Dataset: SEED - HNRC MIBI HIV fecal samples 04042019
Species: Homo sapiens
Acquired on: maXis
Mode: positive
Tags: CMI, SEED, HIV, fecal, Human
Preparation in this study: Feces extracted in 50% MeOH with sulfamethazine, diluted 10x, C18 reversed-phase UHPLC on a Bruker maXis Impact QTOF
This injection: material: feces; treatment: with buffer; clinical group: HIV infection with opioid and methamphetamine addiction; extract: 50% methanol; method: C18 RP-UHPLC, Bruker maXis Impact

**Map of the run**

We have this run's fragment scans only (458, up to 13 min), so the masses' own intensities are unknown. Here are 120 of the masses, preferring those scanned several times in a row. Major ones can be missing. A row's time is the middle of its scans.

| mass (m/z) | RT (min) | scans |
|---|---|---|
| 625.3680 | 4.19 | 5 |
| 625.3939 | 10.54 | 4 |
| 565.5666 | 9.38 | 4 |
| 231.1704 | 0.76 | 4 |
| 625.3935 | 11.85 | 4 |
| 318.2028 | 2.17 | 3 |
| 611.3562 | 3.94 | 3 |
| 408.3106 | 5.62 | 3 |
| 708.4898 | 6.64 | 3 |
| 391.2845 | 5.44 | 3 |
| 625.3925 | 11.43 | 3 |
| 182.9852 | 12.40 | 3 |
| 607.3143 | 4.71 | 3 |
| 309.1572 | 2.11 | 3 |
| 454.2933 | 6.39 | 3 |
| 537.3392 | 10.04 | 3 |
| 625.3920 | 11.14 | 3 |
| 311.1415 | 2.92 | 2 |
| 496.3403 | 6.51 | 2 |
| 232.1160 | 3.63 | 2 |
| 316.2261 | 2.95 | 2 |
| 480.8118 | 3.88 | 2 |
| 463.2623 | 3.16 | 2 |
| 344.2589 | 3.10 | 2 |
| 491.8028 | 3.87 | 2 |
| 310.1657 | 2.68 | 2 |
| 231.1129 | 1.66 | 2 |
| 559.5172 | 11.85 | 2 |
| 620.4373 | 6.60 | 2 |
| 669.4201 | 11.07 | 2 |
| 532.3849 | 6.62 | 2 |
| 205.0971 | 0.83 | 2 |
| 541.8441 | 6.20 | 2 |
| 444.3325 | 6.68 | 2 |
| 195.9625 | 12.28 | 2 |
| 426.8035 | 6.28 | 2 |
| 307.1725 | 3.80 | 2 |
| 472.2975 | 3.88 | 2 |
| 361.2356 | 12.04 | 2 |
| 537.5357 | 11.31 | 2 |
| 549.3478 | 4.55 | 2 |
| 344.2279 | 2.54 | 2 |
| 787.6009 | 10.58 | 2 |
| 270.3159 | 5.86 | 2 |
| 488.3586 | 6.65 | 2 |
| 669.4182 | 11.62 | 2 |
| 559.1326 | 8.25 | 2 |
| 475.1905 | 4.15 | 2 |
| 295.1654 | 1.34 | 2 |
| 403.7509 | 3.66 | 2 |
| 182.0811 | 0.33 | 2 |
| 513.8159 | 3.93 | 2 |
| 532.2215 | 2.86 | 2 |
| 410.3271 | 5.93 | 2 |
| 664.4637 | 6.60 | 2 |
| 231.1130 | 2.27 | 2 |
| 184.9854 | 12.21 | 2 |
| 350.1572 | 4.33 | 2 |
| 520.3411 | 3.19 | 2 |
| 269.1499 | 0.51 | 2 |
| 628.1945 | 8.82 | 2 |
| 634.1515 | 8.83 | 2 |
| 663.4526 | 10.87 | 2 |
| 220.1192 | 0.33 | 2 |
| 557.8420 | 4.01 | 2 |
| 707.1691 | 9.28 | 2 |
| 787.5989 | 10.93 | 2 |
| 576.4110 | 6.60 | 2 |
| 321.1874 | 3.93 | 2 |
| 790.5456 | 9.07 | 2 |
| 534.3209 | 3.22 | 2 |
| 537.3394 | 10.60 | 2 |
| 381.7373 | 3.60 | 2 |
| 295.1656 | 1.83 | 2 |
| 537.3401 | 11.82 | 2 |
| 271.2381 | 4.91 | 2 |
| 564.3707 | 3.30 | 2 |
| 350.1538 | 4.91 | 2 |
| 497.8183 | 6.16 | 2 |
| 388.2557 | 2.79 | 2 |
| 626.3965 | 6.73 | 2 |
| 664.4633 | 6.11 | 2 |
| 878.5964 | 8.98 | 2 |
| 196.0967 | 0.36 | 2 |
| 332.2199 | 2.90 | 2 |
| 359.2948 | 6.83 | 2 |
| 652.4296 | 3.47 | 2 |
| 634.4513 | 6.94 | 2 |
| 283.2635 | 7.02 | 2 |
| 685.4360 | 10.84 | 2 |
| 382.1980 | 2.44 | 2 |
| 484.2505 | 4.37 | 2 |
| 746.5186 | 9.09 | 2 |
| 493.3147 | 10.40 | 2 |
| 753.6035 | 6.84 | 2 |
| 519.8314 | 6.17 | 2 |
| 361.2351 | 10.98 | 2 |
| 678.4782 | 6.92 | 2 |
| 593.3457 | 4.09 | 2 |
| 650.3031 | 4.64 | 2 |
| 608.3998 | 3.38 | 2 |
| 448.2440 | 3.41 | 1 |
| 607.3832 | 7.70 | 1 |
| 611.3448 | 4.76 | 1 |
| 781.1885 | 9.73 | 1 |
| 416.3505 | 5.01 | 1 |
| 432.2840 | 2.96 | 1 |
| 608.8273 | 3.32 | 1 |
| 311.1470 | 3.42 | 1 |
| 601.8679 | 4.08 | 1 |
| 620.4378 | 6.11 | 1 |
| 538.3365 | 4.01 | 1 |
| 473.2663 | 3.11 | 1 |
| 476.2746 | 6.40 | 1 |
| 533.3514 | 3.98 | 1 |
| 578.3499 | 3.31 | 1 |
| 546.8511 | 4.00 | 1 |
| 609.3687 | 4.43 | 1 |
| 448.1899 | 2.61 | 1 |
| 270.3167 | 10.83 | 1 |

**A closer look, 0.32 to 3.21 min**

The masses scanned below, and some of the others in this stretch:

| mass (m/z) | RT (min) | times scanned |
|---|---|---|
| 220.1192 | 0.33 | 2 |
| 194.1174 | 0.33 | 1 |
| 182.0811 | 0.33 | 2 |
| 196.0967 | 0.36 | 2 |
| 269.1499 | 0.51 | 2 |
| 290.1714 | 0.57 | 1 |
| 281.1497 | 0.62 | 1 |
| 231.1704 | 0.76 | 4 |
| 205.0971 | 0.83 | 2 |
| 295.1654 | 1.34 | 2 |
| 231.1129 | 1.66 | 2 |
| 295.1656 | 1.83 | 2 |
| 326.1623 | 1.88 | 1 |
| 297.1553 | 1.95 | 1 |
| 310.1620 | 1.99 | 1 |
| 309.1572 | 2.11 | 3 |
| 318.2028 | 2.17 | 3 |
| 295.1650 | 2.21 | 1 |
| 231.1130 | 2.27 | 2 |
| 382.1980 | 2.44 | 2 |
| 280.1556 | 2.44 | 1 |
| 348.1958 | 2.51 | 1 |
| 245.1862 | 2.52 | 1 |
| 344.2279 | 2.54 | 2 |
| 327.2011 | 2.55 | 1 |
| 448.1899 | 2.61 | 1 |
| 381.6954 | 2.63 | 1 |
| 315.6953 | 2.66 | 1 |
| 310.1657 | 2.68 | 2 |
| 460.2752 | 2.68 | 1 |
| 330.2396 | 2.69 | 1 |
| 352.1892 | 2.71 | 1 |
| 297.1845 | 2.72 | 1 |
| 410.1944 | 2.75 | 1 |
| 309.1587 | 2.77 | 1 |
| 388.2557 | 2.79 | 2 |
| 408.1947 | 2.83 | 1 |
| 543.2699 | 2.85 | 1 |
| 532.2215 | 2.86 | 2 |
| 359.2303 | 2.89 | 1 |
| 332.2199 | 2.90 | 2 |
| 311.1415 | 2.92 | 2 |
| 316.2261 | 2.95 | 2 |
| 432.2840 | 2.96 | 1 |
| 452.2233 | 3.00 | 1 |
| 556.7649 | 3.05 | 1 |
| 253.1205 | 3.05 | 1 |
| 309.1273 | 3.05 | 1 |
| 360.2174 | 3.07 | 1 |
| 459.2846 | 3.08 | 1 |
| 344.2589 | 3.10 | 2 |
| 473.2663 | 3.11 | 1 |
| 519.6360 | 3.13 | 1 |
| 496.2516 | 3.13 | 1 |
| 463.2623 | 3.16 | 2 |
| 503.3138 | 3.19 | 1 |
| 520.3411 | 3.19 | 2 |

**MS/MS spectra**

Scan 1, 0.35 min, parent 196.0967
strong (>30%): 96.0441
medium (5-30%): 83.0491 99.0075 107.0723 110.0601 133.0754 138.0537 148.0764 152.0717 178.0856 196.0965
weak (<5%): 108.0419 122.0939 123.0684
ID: The ion is C10H14NO3+. A better scan would help confirm this. (p = 0.98).
Fragment ions: 83.0491 C5H7O+; 96.0441 C5H6NO+; 99.0075 C4H3O3+ (loss of C6H11N); 107.0723 C7H9N+•; 110.0601 C6H8NO+ (loss of C4H6O2); 148.0764 C9H10NO+ (loss of CH4O2); 178.0856 C10H12NO2+ (loss of H2O); 196.0965 precursor

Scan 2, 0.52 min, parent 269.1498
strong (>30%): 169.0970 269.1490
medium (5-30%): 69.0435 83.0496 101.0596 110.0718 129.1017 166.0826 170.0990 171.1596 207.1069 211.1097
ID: Tentative composition C13H21N2O4+. (p = 0.81).
Possible structures for C13H21N2O4 [M]+ (probability): O=C(O)CCCCn1cc[n+](CCCCC(=O)O)c1 (in silico) 0.14; not listed 0.86
Fragment ions: 83.0496 C5H7O+; 101.0596 C5H9O2+; 129.1017 C6H13N2O+; 169.0970 C8H13N2O2+; 269.1490 precursor

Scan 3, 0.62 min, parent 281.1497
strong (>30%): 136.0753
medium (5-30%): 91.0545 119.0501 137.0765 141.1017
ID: Tentatively Tyrosyl-Valine, CC(C)C(NC(=O)C(N)Cc1ccc(O)cc1)C(=O)O or a related isomer (C14H20N2O4, [M+H]+). A better scan would help confirm this. (p = 0.50).
Fragment ions: 91.0545 C7H7+; 136.0753 C8H10NO+; 141.1017 C7H13N2O+

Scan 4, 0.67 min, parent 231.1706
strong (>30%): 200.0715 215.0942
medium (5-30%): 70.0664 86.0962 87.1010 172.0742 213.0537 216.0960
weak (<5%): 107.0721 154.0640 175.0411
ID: The ion is C11H23N2O3+. A better scan would help confirm this. Much of the strong signal is not assigned to this ion.

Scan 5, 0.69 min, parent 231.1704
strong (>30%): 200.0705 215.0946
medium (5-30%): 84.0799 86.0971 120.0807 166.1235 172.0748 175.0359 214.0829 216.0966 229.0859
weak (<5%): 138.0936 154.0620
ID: The ion is C11H23N2O3+. A better scan would help confirm this. Much of the strong signal is not assigned to this ion.

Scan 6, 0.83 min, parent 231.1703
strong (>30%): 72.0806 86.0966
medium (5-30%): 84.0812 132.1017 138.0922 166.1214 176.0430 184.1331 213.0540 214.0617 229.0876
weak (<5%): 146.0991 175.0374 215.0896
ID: Tentatively ValylIsoleucine, CCC(C)C(NC(=O)C(N)C(C)C)C(=O)O or a related isomer (C11H22N2O3, [M+H]+). (p = 0.52).
Fragment ions: 72.0806 C4H10N+; 84.0812 C5H10N+; 86.0966 C5H12N+; 132.1017 C6H14NO2+ (loss of C5H9NO); 166.1214 C10H16NO+; 184.1331 C10H18NO2+ (loss of CH5NO)

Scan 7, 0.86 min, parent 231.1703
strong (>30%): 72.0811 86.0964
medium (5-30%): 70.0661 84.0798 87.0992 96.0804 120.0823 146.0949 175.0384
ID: Tentatively H-Ile-Val-OH, CCC(C)C(N)C(=O)NC(C(=O)O)C(C)C or a related isomer (C11H22N2O3, [M+H]+). (p = 0.55).
Possible structures for C11H22N2O3 [M+H]+ (probability): H-Ile-Val-OH, CCC(C)C(N)C(=O)NC(C(=O)O)C(C)C 0.50; Leucylvaline, CC(C)CC(N)C(=O)NC(C(=O)O)C(C)C 0.06; not listed 0.44
Fragment ions: 72.0811 C4H10N+; 84.0798 C5H10N+; 86.0964 C5H12N+; 96.0804 C6H10N+

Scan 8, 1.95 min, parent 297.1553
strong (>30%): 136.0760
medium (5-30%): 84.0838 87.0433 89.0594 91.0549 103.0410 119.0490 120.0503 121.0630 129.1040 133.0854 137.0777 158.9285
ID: Tentative composition C12H25O8+. Another ion of the same compound would help confirm this. Much of the strong signal is not assigned to this ion.

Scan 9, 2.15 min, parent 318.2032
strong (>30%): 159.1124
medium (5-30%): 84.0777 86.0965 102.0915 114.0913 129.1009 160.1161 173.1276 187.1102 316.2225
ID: Ion C14H28N3O5+, likely [M+H]+ of C14H27N3O5; structure open. (p = 0.95).
Possible structures for C14H27N3O5 [M+H]+ (probability): Ser-Val-Leu, CC(C)CC(NC(=O)C(NC(=O)C(N)CO)C(C)C)C(=O)O 0.25; Ser-Val-Ile, CCC(C)C(NC(=O)C(NC(=O)C(N)CO)C(C)C)C(=O)O 0.12; not listed 0.63
Fragment ions: 86.0965 C5H12N+; 102.0915 C5H12NO+; 114.0913 C6H12NO+; 159.1124 C7H15N2O2+; 173.1276 C8H17N2O2+

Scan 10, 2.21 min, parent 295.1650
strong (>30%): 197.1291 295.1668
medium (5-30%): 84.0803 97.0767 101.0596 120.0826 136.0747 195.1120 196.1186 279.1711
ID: By mass alone: 101.0596 C5H9O2+, 84.0803 C5H10N+.

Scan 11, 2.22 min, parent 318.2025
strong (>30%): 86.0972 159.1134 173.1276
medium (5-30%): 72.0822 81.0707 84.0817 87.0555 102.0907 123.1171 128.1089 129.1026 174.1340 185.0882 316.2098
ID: Ion C14H28N3O5+, likely [M+H]+ of C14H27N3O5; structure open. A better scan would help confirm this. (p = 0.92).
Fragment ions: 86.0972 C5H12N+; 87.0555 C3H7N2O+; 102.0907 C5H12NO+; 123.1171 C9H15+; 129.1026 C6H13N2O+; 159.1134 C7H15N2O2+; 173.1276 C8H17N2O2+

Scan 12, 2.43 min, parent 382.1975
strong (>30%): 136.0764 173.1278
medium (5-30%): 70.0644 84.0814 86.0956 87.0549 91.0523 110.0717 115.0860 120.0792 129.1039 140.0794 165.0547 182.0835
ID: Ion C18H28N3O6+, likely [M+H]+ of C18H27N3O6; structure open. (p = 0.97).
Fragment ions: 70.0644 C4H8N+; 84.0814 C5H10N+; 86.0956 C5H12N+; 87.0549 C3H7N2O+; 110.0717 C5H8N3+; 115.0860 C5H11N2O+; 136.0764 C8H10NO+; 165.0547 C9H9O3+; 173.1278 C8H17N2O2+

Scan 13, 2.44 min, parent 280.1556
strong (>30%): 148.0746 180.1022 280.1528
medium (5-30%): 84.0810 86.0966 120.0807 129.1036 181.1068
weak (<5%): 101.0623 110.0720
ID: Tentative composition C15H22NO4+. A better scan would help confirm this. (p = 0.71).
Fragment ions: 84.0810 C5H10N+; 86.0966 C5H12N+; 120.0807 C8H10N+; 148.0746 C9H10NO+; 180.1022 C10H14NO2+; 280.1528 precursor

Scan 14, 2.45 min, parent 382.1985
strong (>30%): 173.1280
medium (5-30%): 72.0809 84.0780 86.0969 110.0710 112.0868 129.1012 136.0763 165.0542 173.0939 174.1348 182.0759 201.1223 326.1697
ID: Ion C18H28N3O6+, likely [M+H]+ of C18H27N3O6; structure open. (p = 0.96).
Fragment ions: 72.0809 C4H10N+; 86.0969 C5H12N+; 110.0710 C5H8N3+; 112.0868 C5H10N3+; 129.1012 C6H13N2O+; 136.0763 C8H10NO+; 165.0542 C9H9O3+; 173.1280 C8H17N2O2+; 182.0759 C4H12N3O5+; 201.1223 C9H17N2O3+; 326.1697 C15H24N3O5+ (loss of C3H4O)

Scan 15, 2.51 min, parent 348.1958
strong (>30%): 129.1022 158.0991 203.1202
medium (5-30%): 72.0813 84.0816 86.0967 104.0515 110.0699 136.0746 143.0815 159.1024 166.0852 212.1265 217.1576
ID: Tentatively Met-Val-Val, CSCCC(N)C(=O)NC(C(=O)NC(C(=O)O)C(C)C)C(C)C or a related isomer (C15H29N3O4S, [M+H]+). (p = 0.55).
Fragment ions: 72.0813 C4H10N+; 84.0816 C5H10N+; 86.0967 C5H12N+; 129.1022 C6H13N2O+; 136.0746 C8H10NO+; 143.0815 C6H11N2O2+; 158.0991 C8H16NS+; 166.0852 C9H12NO2+; 203.1202 C9H19N2OS+; 217.1576 C13H19N3+•

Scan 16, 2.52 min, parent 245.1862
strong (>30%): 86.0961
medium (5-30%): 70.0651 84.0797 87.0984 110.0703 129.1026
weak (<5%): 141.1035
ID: Likely H-Ile-Leu-OH, CCC(C)C(N)C(=O)NC(CC(C)C)C(=O)O or a close isomer (C12H24N2O3, [M+H]+). (p = 0.77).
Fragment ions: 70.0651 C4H8N+; 84.0797 C5H10N+; 86.0961 C5H12N+; 129.1026 C6H13N2O+

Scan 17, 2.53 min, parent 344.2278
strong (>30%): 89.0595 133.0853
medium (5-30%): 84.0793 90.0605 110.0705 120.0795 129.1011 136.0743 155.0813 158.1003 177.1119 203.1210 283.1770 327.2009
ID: Tentative composition C14H34NO8+. Another ion of the same compound would help confirm this. (p = 0.64).
Fragment ions: 89.0595 C4H9O2+; 133.0853 C6H13O3+; 177.1119 C8H17O4+; 327.2009 C14H31O8+ (loss of NH3)

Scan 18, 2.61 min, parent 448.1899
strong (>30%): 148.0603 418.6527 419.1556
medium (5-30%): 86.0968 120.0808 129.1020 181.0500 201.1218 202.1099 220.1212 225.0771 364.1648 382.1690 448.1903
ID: By mass alone: 148.0603 C5H10NO4+, 129.1020 C6H13N2O+, 120.0808 C8H10N+, 86.0968 C5H12N+.

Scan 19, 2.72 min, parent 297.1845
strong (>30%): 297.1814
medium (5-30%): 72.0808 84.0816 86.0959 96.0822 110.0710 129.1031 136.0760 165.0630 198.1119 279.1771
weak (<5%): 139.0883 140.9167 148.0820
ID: By mass alone: 110.0710 C5H8N3+, 86.0959 C5H12N+, 72.0808 C4H10N+.

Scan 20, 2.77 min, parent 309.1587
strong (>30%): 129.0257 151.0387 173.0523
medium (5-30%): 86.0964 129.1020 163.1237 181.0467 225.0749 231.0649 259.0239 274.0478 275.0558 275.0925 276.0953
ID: By mass alone: 129.1020 C6H13N2O+, 86.0964 C5H12N+.

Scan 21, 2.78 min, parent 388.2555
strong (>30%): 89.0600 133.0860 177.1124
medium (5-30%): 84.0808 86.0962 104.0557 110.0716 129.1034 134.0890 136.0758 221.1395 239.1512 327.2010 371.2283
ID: Likely Octaethylene glycol, OCCOCCOCCOCCOCCOCCOCCOCCO (C16H34O9, [M+NH4]+). (p = 0.84).
Possible structures for C16H34O9 [M+NH4]+ (probability): Octaethylene glycol, OCCOCCOCCOCCOCCOCCOCCOCCO 0.84; not listed 0.16
Fragment ions: 89.0600 C4H9O2+ (*CCOCCO); 133.0860 C6H13O3+ (*CCOCCOCCO); 177.1124 C8H17O4+ (*CCOCCOCCOCCO); 327.2010 C14H31O8+ (*OCCOCCOCCOCCOCCOCCOCCO); 371.2283 C16H35O9+ (loss of NH3)

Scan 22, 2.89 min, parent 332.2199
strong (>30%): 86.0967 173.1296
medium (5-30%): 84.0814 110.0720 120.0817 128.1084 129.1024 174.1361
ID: Ion C15H30N3O5+, likely [M+H]+ of C15H29N3O5; structure open.

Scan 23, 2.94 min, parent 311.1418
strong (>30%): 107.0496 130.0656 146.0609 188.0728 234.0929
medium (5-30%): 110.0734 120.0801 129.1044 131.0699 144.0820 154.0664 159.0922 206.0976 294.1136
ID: Precursor loses NH3 to 294.1136. By mass alone: 120.0801 C8H10N+, 107.0496 C7H7O+.

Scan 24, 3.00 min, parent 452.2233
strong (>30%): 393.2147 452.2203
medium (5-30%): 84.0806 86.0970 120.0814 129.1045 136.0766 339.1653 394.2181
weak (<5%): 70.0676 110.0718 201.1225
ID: By mass alone: 86.0970 C5H12N+, 84.0806 C5H10N+.

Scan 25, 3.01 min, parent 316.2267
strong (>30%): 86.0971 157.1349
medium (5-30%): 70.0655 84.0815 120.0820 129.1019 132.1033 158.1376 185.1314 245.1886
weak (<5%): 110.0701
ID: By mass alone: 70.0655 C4H8N+.

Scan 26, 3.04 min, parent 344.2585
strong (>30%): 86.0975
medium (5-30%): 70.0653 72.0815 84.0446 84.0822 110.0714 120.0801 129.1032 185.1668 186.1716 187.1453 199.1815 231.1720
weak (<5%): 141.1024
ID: Tentative composition C22H34NO2+. The call may need more than this one scan.

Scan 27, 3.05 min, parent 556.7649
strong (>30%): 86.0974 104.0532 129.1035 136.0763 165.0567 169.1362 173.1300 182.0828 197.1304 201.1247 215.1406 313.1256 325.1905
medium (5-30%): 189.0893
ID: Unknown.

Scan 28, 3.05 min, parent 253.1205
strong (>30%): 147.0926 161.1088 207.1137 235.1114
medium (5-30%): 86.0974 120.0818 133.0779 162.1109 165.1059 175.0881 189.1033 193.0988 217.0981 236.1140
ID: Precursor loses 2 H2O to 217.0981, CH2O2 to 207.1137, CH2O2 + H2O to 189.1033.

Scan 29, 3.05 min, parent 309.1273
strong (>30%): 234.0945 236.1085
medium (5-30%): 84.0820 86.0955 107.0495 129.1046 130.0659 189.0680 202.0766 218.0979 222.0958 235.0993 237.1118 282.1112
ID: Precursor loses C2H5NO2 to 234.0945. By mass alone: 107.0495 C7H7O+.

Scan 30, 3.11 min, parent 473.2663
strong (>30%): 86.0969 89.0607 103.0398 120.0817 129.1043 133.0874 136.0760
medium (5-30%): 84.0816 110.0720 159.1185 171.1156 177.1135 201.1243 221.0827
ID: By mass alone: 136.0760 C8H10NO+, 86.0969 C5H12N+.

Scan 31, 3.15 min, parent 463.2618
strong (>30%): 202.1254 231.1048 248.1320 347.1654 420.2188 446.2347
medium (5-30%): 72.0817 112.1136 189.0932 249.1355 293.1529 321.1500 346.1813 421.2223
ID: Precursor loses NH3 to 446.2347.

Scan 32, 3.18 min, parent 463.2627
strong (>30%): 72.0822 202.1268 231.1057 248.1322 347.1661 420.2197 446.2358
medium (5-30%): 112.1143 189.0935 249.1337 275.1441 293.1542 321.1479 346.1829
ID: Precursor loses NH3 to 446.2358.

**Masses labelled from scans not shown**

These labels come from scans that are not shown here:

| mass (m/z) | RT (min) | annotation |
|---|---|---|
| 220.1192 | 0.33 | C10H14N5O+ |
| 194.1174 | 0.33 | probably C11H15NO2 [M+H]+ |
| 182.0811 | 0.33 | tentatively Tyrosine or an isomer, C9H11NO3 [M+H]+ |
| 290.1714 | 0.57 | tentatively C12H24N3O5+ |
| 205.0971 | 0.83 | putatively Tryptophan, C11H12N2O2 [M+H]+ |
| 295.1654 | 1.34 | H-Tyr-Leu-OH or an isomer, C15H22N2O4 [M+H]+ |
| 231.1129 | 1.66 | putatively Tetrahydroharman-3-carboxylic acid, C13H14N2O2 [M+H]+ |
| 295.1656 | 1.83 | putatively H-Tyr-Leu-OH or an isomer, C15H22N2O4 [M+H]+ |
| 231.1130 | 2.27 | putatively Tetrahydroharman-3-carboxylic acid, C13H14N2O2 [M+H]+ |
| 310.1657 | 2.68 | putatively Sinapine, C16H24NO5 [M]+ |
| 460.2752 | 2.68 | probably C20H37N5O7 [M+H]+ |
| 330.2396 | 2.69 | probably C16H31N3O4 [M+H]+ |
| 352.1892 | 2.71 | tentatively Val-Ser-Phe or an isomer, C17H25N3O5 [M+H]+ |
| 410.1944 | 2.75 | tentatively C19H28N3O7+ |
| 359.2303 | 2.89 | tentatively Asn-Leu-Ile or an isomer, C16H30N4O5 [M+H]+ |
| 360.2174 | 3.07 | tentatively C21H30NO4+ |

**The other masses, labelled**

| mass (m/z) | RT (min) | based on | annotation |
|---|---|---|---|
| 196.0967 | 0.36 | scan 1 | probably C10H14NO3+ |
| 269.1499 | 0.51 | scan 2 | tentatively C13H21N2O4+ |
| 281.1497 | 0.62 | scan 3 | tentatively Tyrosyl-Valine or an isomer, C14H20N2O4 [M+H]+ |
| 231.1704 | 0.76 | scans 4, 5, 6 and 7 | tentatively ValylIsoleucine or an isomer, C11H22N2O3 [M+H]+ |
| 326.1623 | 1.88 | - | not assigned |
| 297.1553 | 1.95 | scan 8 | tentatively C12H25O8+ (the spectrum may be mixed) |
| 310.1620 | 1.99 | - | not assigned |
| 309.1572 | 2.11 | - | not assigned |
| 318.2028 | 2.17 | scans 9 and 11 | probably C14H27N3O5 [M+H]+ |
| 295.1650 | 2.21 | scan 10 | not assigned |
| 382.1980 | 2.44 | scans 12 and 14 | probably C18H27N3O6 [M+H]+ |
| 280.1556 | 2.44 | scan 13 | tentatively C15H22NO4+ |
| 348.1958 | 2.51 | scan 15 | tentatively Met-Val-Val or an isomer, C15H29N3O4S [M+H]+ |
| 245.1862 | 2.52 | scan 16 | likely H-Ile-Leu-OH or an isomer, C12H24N2O3 [M+H]+ |
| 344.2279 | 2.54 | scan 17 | tentatively C14H34NO8+ |
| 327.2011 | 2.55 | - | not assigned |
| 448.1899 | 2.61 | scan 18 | not assigned |
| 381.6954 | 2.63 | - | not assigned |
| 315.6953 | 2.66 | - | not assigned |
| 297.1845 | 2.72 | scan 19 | not assigned |
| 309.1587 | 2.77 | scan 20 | not assigned |
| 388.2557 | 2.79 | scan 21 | likely Octaethylene glycol, C16H34O9 [M+NH4]+, usually a lab contaminant |
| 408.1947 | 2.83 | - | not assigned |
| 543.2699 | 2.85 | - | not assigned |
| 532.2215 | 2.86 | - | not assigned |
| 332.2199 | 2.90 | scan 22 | probably C15H29N3O5 [M+H]+ |
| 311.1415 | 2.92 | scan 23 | not assigned |
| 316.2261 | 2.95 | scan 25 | not assigned |
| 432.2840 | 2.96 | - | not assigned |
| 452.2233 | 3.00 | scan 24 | not assigned |
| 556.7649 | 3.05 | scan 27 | not assigned |
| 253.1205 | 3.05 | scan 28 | not assigned |
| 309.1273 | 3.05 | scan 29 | not assigned |
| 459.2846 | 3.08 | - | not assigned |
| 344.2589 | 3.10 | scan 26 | tentatively C22H34NO2+ |
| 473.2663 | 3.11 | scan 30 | not assigned |
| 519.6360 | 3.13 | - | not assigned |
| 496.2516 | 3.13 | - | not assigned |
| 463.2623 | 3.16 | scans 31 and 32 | not assigned |
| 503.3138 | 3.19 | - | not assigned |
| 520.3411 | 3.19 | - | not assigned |